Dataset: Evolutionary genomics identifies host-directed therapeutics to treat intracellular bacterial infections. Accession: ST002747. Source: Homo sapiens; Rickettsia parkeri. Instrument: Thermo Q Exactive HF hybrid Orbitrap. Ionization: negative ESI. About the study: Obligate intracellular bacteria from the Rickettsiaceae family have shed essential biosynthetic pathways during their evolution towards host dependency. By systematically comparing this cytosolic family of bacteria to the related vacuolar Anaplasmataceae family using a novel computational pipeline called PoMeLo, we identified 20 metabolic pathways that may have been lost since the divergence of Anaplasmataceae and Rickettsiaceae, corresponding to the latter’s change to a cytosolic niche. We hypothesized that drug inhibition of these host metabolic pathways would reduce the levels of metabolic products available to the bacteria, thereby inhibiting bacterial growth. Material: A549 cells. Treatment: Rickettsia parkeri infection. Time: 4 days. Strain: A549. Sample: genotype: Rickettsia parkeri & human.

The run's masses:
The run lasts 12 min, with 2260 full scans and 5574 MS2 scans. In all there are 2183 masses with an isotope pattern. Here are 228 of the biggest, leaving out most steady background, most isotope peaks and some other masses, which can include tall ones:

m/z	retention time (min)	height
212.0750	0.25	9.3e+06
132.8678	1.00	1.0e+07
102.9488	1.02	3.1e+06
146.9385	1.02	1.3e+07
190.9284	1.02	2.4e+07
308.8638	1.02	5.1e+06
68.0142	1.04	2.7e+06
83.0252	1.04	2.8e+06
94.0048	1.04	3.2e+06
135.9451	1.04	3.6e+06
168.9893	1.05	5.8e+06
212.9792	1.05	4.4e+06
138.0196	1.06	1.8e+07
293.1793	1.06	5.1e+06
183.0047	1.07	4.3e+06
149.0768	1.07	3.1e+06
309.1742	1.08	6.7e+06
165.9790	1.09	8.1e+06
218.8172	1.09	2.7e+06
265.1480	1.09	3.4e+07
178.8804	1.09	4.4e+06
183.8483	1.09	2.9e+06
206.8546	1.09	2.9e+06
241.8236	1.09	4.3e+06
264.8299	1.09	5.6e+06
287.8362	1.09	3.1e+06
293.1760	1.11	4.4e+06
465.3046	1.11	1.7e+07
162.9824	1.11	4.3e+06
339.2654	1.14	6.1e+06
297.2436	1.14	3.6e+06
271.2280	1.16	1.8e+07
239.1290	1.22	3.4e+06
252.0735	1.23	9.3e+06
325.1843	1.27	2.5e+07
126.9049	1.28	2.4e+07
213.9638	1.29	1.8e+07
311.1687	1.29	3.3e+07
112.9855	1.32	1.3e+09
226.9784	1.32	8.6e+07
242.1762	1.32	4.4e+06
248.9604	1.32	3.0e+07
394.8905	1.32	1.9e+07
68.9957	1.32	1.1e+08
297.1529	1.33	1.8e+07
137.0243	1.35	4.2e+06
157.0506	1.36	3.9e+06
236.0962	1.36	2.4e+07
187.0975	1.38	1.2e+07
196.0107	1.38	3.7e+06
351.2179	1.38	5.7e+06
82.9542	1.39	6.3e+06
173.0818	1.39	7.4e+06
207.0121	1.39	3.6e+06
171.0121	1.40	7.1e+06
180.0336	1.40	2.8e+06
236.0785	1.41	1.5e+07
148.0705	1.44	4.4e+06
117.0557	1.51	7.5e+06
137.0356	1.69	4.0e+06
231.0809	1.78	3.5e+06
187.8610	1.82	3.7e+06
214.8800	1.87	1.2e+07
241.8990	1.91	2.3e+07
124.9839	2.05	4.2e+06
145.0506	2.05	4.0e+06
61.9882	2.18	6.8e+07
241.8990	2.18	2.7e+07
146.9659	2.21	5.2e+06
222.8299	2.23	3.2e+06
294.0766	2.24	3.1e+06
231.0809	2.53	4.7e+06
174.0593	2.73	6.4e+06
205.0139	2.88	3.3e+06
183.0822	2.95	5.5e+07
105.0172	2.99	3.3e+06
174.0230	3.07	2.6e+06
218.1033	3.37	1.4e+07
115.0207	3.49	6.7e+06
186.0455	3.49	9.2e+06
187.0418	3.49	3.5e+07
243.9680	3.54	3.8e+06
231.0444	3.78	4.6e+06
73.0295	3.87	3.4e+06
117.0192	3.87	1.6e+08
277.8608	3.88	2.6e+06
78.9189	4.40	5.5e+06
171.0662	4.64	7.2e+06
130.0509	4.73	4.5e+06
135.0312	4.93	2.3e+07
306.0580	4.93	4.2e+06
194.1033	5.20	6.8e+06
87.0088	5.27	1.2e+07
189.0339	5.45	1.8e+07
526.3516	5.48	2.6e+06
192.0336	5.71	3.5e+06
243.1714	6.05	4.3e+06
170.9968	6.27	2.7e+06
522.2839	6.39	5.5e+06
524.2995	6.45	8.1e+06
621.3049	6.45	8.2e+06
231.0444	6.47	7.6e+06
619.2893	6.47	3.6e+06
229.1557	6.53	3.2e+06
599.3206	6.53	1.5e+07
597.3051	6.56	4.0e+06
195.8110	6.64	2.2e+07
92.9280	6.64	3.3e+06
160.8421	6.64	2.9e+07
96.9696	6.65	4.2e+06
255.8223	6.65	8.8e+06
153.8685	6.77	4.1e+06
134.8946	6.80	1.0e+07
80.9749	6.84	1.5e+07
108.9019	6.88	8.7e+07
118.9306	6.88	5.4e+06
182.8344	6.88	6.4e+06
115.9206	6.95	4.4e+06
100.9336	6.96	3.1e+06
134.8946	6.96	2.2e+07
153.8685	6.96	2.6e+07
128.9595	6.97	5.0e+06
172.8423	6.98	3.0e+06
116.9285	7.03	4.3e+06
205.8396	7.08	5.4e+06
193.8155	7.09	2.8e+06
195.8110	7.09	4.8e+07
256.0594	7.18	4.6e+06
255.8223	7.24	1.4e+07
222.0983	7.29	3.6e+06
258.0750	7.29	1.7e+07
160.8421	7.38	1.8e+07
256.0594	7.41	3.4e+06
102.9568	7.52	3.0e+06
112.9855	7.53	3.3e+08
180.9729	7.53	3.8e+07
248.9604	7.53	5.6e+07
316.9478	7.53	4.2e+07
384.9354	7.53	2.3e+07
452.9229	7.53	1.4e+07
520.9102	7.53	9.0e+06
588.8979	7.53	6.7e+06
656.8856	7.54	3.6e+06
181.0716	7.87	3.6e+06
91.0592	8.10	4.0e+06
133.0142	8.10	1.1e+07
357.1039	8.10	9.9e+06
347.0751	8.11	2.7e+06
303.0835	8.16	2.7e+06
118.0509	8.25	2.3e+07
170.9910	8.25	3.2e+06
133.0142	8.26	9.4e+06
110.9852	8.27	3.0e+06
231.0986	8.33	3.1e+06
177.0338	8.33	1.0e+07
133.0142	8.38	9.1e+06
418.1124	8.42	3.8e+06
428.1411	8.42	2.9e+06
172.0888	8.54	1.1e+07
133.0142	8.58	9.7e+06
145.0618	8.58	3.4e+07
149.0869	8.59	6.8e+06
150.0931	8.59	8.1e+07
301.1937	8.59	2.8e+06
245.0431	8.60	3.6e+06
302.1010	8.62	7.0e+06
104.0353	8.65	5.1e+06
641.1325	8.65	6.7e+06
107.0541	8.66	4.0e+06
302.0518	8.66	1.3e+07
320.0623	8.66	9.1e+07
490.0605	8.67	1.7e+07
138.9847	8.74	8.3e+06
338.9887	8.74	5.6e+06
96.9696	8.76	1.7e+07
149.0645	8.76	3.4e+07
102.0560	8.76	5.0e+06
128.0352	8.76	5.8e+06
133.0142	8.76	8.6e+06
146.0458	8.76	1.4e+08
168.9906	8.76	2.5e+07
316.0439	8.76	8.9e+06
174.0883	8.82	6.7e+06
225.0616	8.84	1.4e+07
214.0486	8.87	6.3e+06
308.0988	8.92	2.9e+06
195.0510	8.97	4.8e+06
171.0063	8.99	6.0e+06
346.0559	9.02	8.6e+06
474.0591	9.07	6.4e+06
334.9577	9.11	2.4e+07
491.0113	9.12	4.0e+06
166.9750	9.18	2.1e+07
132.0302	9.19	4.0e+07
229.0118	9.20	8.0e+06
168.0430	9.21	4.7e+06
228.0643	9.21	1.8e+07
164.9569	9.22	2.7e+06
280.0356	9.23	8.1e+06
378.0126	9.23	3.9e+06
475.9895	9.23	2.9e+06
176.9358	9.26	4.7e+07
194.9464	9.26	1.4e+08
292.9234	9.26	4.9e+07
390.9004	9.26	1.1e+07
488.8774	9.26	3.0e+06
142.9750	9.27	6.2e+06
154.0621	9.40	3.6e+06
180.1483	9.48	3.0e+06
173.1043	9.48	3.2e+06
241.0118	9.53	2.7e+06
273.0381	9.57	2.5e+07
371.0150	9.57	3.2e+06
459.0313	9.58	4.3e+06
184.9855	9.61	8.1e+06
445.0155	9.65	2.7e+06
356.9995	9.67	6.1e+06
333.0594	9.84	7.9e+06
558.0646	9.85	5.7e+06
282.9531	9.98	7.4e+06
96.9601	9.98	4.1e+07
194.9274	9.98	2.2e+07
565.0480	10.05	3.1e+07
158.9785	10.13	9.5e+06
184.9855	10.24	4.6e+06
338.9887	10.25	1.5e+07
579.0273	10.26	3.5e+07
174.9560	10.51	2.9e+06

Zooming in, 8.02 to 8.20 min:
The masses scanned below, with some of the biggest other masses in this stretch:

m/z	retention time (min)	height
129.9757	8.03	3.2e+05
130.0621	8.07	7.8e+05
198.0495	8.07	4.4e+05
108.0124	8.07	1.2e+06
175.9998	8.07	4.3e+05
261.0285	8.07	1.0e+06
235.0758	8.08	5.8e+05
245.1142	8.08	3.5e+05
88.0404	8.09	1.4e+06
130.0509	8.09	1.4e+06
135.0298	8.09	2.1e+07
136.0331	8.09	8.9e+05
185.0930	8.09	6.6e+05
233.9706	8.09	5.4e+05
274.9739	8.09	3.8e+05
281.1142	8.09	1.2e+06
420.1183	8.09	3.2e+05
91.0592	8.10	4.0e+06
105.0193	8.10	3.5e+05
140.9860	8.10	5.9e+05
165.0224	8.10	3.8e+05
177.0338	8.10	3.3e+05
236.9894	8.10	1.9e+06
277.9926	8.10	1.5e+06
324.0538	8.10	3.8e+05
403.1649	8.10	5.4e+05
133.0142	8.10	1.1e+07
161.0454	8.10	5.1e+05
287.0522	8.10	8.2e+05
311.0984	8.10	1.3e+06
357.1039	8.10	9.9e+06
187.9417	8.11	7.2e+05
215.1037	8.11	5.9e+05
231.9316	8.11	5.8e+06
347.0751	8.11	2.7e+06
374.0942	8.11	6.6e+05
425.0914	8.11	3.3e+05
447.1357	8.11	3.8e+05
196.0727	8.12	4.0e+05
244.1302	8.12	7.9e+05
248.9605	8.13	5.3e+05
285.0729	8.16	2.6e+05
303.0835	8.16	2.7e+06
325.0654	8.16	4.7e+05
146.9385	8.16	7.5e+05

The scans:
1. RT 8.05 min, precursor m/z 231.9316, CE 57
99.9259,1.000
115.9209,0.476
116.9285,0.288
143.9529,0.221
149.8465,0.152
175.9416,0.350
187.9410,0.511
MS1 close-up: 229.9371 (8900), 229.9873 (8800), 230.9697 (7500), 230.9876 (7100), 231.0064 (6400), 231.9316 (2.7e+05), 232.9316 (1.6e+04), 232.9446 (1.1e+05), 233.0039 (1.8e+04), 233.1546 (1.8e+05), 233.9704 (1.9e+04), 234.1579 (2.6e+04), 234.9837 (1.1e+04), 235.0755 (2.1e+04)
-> Reads as inorganic or metal-containing ion. Confidence 0.80.

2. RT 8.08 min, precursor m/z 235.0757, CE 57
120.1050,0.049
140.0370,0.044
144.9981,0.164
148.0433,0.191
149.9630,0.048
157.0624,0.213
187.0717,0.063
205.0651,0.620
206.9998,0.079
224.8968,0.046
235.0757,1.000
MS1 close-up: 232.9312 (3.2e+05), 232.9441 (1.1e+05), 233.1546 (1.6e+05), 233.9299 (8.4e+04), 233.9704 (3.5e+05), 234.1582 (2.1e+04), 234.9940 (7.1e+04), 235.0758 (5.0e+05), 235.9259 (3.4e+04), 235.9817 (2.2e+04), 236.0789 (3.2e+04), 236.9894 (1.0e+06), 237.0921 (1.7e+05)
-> [M-H]- of C8H16N2O4S; a weak lead is Serylmethionine, CSCCC(NC(=O)C(N)CO)C(=O)O or something close to it. Confidence 0.66.
Peak formulas, by exact mass: 235.0757 C8H15N2O4S- precursor; 205.0651 C7H13N2O3S- (loss of CH2O); 187.0717 C7H11N2O4- (loss of CH4S); 157.0624 C6H9N2O3- (loss of C2H6OS); 148.0433 C5H10NO2S- (loss of C3H5NO2)

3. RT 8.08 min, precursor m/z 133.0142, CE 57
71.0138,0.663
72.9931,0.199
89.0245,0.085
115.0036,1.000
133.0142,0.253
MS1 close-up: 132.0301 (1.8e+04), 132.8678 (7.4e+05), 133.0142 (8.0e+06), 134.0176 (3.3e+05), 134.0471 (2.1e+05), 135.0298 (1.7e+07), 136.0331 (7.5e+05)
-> Composition C4H5O5-; not identified further. Confidence 1.00. Likely class: Hydroxy acids and derivatives.
Peak formulas, by exact mass: 133.0142 C4H5O5- precursor; 115.0036 C4H3O4- (loss of H2O); 89.0245 C3H5O3- (loss of CO2); 72.9931 C2HO3- (loss of C2H4O2); 71.0138 C3H3O2- (loss of CH2O3)

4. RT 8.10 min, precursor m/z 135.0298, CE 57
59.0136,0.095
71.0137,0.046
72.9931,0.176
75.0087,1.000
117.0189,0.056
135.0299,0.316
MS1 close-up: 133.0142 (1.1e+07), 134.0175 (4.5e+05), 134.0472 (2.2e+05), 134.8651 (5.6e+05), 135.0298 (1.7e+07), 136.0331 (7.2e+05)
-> Threonic acid, C4H8O5, [M-H]-, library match (level 2). SMILES O=C(O)C(O)C(O)CO. Class: Organic oxygen compounds / Organooxygen compounds.
Peak formulas, by exact mass: 135.0299 C4H7O5- precursor; 117.0189 C4H5O4- (loss of H2O); 75.0087 C2H3O3- (loss of C2H4O2); 72.9931 C2HO3- (loss of C2H6O2); 71.0137 C3H3O2- (loss of CH2O2 + H2O); 59.0136 C2H3O2- acetate or sugar cross-ring ion

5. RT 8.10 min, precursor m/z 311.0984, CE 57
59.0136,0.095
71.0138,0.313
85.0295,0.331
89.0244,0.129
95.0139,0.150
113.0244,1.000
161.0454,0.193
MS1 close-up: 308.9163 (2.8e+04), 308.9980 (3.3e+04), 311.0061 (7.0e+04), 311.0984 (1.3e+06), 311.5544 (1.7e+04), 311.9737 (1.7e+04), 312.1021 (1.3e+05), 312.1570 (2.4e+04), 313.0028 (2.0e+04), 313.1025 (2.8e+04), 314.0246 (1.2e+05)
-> Likely formula C11H20O10 ([M-H]-, ion C11H19O10-). Confidence 0.93. Likely class: Organooxygen compounds.
Peak formulas, by exact mass: 161.0454 C6H9O5- (loss of C5H10O5); 113.0244 C5H5O3- (loss of C6H14O7); 95.0139 C5H3O2-; 89.0244 C3H5O3-; 85.0295 C4H5O2-; 71.0138 C3H3O2-; 59.0136 C2H3O2-
Possible structures for C11H20O10 [M-H]- (probability): Arabino-galactose, OCC1OC(O)C(O)C(OC2OCC(O)C(O)C2O)C1O: 0.14; beta-Gal-(1->3)-Ara, OCC1OC(OC2C(O)COC(O)C2O)C(O)C(O)C1O: 0.04; OCC(O)C1OC(OC2C(O)OCC(O)C2O)C(O)C1O: 0.03; something else: 0.79

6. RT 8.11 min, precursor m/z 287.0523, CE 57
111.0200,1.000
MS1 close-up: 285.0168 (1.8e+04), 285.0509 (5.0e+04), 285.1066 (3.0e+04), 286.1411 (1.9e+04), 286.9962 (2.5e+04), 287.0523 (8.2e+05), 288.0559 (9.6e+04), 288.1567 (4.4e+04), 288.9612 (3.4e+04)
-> Likely formula C10H12N2O8 ([M-H]-, ion C10H11N2O8-). Confidence 0.77.
Peak formulas, by exact mass: 111.0200 C4H3N2O2- (loss of C6H8O6)
Possible structures for C9H10N2O6 [M+HCOO]- (probability): uridine-5'-aldehyde, O=CC1OC(n2ccc(=O)[nH]c2=O)C(O)C1O: 0.13; something else: 0.87

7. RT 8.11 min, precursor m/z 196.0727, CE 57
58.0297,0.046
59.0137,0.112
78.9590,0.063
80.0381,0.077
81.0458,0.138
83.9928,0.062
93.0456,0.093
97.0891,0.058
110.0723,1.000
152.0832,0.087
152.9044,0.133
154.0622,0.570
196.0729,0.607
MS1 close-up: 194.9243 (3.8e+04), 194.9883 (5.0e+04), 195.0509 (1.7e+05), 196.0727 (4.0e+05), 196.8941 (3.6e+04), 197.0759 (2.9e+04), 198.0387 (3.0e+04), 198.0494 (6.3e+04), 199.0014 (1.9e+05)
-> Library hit: N-Acetylhistidine; C8H11N3O3; [M-H]-; CC(O)=NC(Cc1cnc[nH]1)C(=O)O. Belongs to Organic acids and derivatives / Carboxylic acids and derivatives.
Peak formulas, by exact mass: 196.0729 C8H10N3O3- precursor; 154.0622 C6H8N3O2- (loss of C2H2O); 152.0832 C7H10N3O- (loss of CO2); 110.0723 C5H8N3- (loss of C3H2O3); 93.0456 C5H5N2- (loss of C3H5NO3); 81.0458 C4H5N2- from *Cc1cnc[nH]1; 59.0137 C2H3O2- acetate or sugar cross-ring ion; 58.0297 C2H4NO- (loss of C6H6N2O2)

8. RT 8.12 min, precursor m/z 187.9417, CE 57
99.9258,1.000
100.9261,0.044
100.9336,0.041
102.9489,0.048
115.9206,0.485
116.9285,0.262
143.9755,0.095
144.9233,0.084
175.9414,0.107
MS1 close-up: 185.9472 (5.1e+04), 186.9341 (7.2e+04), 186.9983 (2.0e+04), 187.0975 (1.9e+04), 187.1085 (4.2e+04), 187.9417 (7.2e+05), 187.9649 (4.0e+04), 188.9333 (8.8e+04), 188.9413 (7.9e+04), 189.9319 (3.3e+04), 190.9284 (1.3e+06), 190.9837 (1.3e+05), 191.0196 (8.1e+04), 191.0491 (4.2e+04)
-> Reads as inorganic or metal-containing ion. Confidence 0.80.

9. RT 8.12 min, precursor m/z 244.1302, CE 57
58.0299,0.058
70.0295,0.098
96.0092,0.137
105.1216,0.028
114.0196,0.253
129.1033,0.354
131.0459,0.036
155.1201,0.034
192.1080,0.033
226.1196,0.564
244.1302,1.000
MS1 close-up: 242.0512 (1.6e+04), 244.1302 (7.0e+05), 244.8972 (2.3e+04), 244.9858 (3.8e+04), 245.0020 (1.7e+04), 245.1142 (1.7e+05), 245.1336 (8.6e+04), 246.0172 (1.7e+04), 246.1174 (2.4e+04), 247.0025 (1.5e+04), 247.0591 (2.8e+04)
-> Composition C10H18N3O4-; not identified further. Confidence 1.00. Likely class: Carboxylic acids and derivatives.
Peak formulas, by exact mass: 244.1302 C10H18N3O4- precursor; 226.1196 C10H16N3O3- (loss of H2O); 131.0459 C4H7N2O3- (loss of C6H11NO); 129.1033 C6H13N2O- (loss of C4H5NO3); 114.0196 C4H4NO3- (loss of C6H14N2O); 96.0092 C4H2NO2- (loss of C6H16N2O2); 70.0295 C3H4NO- (loss of C7H14N2O3); 58.0299 C2H4NO- (loss of C8H14N2O3)

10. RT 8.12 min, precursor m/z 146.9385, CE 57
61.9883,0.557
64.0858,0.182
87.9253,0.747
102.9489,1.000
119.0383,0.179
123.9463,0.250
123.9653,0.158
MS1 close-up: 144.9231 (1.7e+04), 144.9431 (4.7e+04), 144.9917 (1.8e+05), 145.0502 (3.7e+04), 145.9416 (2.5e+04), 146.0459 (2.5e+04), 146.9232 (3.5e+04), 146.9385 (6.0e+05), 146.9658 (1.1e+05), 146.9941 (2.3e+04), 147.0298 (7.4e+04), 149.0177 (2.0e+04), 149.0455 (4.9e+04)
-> Reads as inorganic or metal-containing ion. Confidence 0.80.

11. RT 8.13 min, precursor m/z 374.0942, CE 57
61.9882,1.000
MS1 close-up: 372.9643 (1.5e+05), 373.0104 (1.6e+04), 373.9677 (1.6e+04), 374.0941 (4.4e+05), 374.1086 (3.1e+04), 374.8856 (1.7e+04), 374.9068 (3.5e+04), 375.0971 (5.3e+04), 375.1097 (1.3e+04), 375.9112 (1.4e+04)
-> Appears at about the same time as scan 5, and the two masses fit one molecule, C11H20O10, as [M-H]- there and [M+NO3]- here. So this ion is probably C11H20NO13-.

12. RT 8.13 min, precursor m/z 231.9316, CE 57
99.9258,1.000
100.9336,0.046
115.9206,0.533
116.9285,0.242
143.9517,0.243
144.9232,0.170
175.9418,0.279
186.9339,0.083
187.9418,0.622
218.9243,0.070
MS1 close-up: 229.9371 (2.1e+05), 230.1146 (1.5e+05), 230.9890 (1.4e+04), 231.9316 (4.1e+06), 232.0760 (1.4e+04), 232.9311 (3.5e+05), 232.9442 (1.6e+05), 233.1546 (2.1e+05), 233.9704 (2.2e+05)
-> Reads as inorganic or metal-containing ion. Confidence 0.80.

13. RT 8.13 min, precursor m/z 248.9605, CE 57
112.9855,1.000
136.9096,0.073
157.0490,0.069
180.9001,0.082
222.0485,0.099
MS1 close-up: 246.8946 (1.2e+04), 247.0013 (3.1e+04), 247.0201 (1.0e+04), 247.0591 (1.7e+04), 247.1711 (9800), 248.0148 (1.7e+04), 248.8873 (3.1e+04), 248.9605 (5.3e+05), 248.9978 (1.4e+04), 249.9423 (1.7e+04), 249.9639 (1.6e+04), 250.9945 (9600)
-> Reads as inorganic or metal-containing ion. Confidence 0.65.

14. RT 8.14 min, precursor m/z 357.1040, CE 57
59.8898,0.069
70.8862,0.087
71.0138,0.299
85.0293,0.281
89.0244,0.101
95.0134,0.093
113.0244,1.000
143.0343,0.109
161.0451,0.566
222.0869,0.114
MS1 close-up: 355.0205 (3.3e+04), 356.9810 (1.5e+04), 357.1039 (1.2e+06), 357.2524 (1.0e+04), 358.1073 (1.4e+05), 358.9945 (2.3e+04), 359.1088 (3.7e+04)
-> Comes out with scan 5, and the two masses fit one molecule, C11H20O10, as [M-H]- there and [M+HCOO]- here. The ion is then C12H21O12-.
Peak formulas, by exact mass: 161.0451 C6H9O5- (loss of C6H12O7); 143.0343 C6H7O4-; 113.0244 C5H5O3-; 95.0134 C5H3O2-; 89.0244 C3H5O3-; 85.0293 C4H5O2-; 71.0138 C3H3O2-

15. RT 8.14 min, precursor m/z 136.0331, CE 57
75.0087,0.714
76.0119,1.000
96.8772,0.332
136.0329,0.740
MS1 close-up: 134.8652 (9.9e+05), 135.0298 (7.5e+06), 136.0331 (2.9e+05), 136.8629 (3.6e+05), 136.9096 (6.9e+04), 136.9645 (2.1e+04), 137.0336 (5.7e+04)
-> Composition C4H7O5-; not identified further. The selected precursor is its M+1 isotope peak.

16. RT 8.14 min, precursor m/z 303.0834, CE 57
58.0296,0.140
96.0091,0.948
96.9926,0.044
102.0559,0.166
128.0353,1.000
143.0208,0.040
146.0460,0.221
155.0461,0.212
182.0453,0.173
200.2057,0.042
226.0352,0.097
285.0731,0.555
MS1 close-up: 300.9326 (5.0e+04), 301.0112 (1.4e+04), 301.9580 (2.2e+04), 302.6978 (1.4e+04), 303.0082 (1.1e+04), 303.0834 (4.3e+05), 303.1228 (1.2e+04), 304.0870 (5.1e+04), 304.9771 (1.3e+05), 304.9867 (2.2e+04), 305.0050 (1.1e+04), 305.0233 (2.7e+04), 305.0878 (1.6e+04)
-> [M-H]-, C11H16N2O8, CC(=O)NC(CC(=O)O)C(=O)NC(CCC(=O)O)C(=O)O, spaglumic acid [level 2]. (Carboxylic acids and derivatives).
Peak formulas, by exact mass: 285.0731 C11H13N2O7- (loss of H2O); 226.0352 C9H8NO6- (loss of C2H7NO2); 182.0453 C8H8NO4- (loss of C3H7NO4); 155.0461 C6H7N2O3- (loss of C5H8O5); 146.0460 C5H8NO4- from *NC(CCC(=O)O)C(=O)O; 128.0353 C5H6NO3- from *C(CC(=O)O)NC(C)=O; 102.0559 C4H8NO2-; 96.9926 C4HO3-; 96.0091 C4H2NO2-; 58.0296 C2H4NO-

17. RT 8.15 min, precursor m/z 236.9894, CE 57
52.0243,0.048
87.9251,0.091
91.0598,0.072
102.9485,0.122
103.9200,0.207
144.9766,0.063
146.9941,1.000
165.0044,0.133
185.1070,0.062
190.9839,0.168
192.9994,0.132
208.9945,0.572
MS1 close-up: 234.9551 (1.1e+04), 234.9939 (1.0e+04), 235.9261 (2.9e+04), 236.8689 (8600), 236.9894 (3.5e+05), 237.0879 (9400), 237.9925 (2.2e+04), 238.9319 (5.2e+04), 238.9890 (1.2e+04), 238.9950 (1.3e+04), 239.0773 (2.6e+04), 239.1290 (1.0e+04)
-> Precursor loses CO to 208.9945, CO2 to 192.9994, CH2O2 to 190.9839. Candidate ion formulas, none certain: C7H9O5S2-, score 0.77. Under C7H9O5S2-: assigned ions: 208.9945 C6H9O4S2-, 192.9994 C6H9O3S2-, 190.9839 C6H7O3S2-, 165.0044 C5H9O2S2-, 146.9941 C5H7OS2-.

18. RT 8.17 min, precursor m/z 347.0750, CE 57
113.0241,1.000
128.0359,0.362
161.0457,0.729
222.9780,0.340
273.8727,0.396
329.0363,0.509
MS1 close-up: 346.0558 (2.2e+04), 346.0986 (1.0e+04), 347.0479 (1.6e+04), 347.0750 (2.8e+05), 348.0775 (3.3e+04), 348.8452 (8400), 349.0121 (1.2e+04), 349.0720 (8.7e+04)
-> Comes out with scan 5, and together they fit one molecule, C11H20O10, as [M-H]- there and [M+Cl]- here. That would make the ion C11H20ClO10-.
Peak formulas, by exact mass: 161.0457 C6H9O5- (loss of C5H11ClO5); 113.0241 C5H5O3-

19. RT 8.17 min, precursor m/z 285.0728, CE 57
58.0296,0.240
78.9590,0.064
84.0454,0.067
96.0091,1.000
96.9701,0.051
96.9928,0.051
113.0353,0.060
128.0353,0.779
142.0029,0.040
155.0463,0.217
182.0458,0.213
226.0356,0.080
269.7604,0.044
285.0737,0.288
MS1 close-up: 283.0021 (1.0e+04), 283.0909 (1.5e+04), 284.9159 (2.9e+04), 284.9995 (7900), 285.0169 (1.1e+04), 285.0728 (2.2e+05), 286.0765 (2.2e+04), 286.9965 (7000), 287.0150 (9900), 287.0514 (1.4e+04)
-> Comes out with scan 16, and the two masses fit one molecule, C11H16N2O8, as [M-H]- there and [M-H-H2O]- here. So this ion is probably C11H13N2O7-.
Peak formulas, by exact mass: 285.0737 C11H13N2O7- precursor; 226.0356 C9H8NO6- (loss of C2H5NO); 182.0458 C8H8NO4- (loss of C3H5NO3); 155.0463 C6H7N2O3- (loss of C5H6O4); 128.0353 C5H6NO3- (loss of C6H7NO4); 113.0353 C4H5N2O2- (loss of C7H8O5); 96.9928 C4HO3- (loss of C7H12N2O4); 96.0091 C4H2NO2- (loss of C7H11NO5); 84.0454 C4H6NO-; 58.0296 C2H4NO-

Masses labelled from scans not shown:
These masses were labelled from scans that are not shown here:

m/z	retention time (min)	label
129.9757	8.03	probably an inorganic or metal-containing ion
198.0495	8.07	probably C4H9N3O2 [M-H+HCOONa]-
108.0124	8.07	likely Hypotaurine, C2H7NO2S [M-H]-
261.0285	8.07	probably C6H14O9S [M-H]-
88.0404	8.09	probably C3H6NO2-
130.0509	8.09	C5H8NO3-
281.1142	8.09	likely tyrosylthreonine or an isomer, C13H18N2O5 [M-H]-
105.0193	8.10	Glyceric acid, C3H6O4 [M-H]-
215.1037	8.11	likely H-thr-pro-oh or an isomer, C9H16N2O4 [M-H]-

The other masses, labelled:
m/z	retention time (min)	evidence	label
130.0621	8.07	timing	probably [M-H]- of the molecule that gives 198.0495 (C4H9N3O2)
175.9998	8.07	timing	probably [M-H+HCOONa]- of the molecule that gives 108.0124 (likely Hypotaurine)
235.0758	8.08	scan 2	tentatively Serylmethionine or an isomer, C8H16N2O4S [M-H]-
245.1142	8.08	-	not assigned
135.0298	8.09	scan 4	putatively Threonic acid, C4H8O5 [M-H]-
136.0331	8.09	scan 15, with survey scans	probably an isotope peak of 135.0298
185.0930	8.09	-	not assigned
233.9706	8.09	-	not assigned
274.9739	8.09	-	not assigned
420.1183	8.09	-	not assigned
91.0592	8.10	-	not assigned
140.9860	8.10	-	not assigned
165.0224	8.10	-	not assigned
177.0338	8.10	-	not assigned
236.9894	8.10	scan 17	not assigned
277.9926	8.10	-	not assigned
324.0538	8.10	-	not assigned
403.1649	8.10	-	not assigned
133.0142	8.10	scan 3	C4H5O5-
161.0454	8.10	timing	probably an in-source fragment of the molecule that gives 347.0751 (C11H20O10)
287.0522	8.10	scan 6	probably C10H12N2O8 [M-H]-
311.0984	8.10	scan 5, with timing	probably [M-H]- of the molecule that gives 347.0751 (C11H20O10)
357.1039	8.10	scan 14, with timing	probably [M+HCOO]- of the molecule that gives 347.0751 (C11H20O10)
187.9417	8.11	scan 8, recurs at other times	probably an inorganic or metal-containing ion (perhaps background, or a peak's tail)
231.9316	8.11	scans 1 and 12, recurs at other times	probably an inorganic or metal-containing ion (perhaps background, or a peak's tail)
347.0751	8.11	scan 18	probably C11H20O10 [M+Cl]-
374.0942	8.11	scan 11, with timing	probably [M+NO3]- of the molecule that gives 347.0751 (C11H20O10)
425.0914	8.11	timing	probably [M+CF3COO]- of the molecule that gives 347.0751 (C11H20O10)
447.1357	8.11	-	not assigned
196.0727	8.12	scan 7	putatively N-Acetylhistidine, C8H11N3O3 [M-H]-
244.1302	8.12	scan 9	C10H18N3O4-
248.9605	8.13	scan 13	probably an inorganic or metal-containing ion
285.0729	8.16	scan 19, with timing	probably [M-H-H2O]- of the molecule that gives 303.0835 (putatively spaglumic acid)
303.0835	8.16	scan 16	putatively spaglumic acid, C11H16N2O8 [M-H]-
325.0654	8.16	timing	probably [M+Na-2H]- of the molecule that gives 303.0835 (putatively spaglumic acid)
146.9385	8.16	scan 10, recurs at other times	probably an inorganic or metal-containing ion (perhaps background, or a peak's tail)

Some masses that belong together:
- At 8.07 min, 2 masses probably come from one molecule, C4H9N3O2: 198.0495 [M-H+HCOONa]- and 130.0621 [M-H]-.
- At 8.07 min, 2 masses probably come from one molecule, likely Hypotaurine (C2H7NO2S): 108.0124 [M-H]- and 175.9998 [M-H+HCOONa]-.
- At 8.11 min, 6 masses probably come from one molecule, C11H20O10: 347.0751 [M+Cl]-, 311.0984 [M-H]-, 357.1039 [M+HCOO]-, 374.0942 [M+NO3]-, 425.0914 [M+CF3COO]- and 161.0454 fragment.
- At 8.16 min, 3 masses probably come from one molecule, putatively spaglumic acid (C11H16N2O8): 303.0835 [M-H]-, 325.0654 [M+Na-2H]- and 285.0729 [M-H-H2O]-.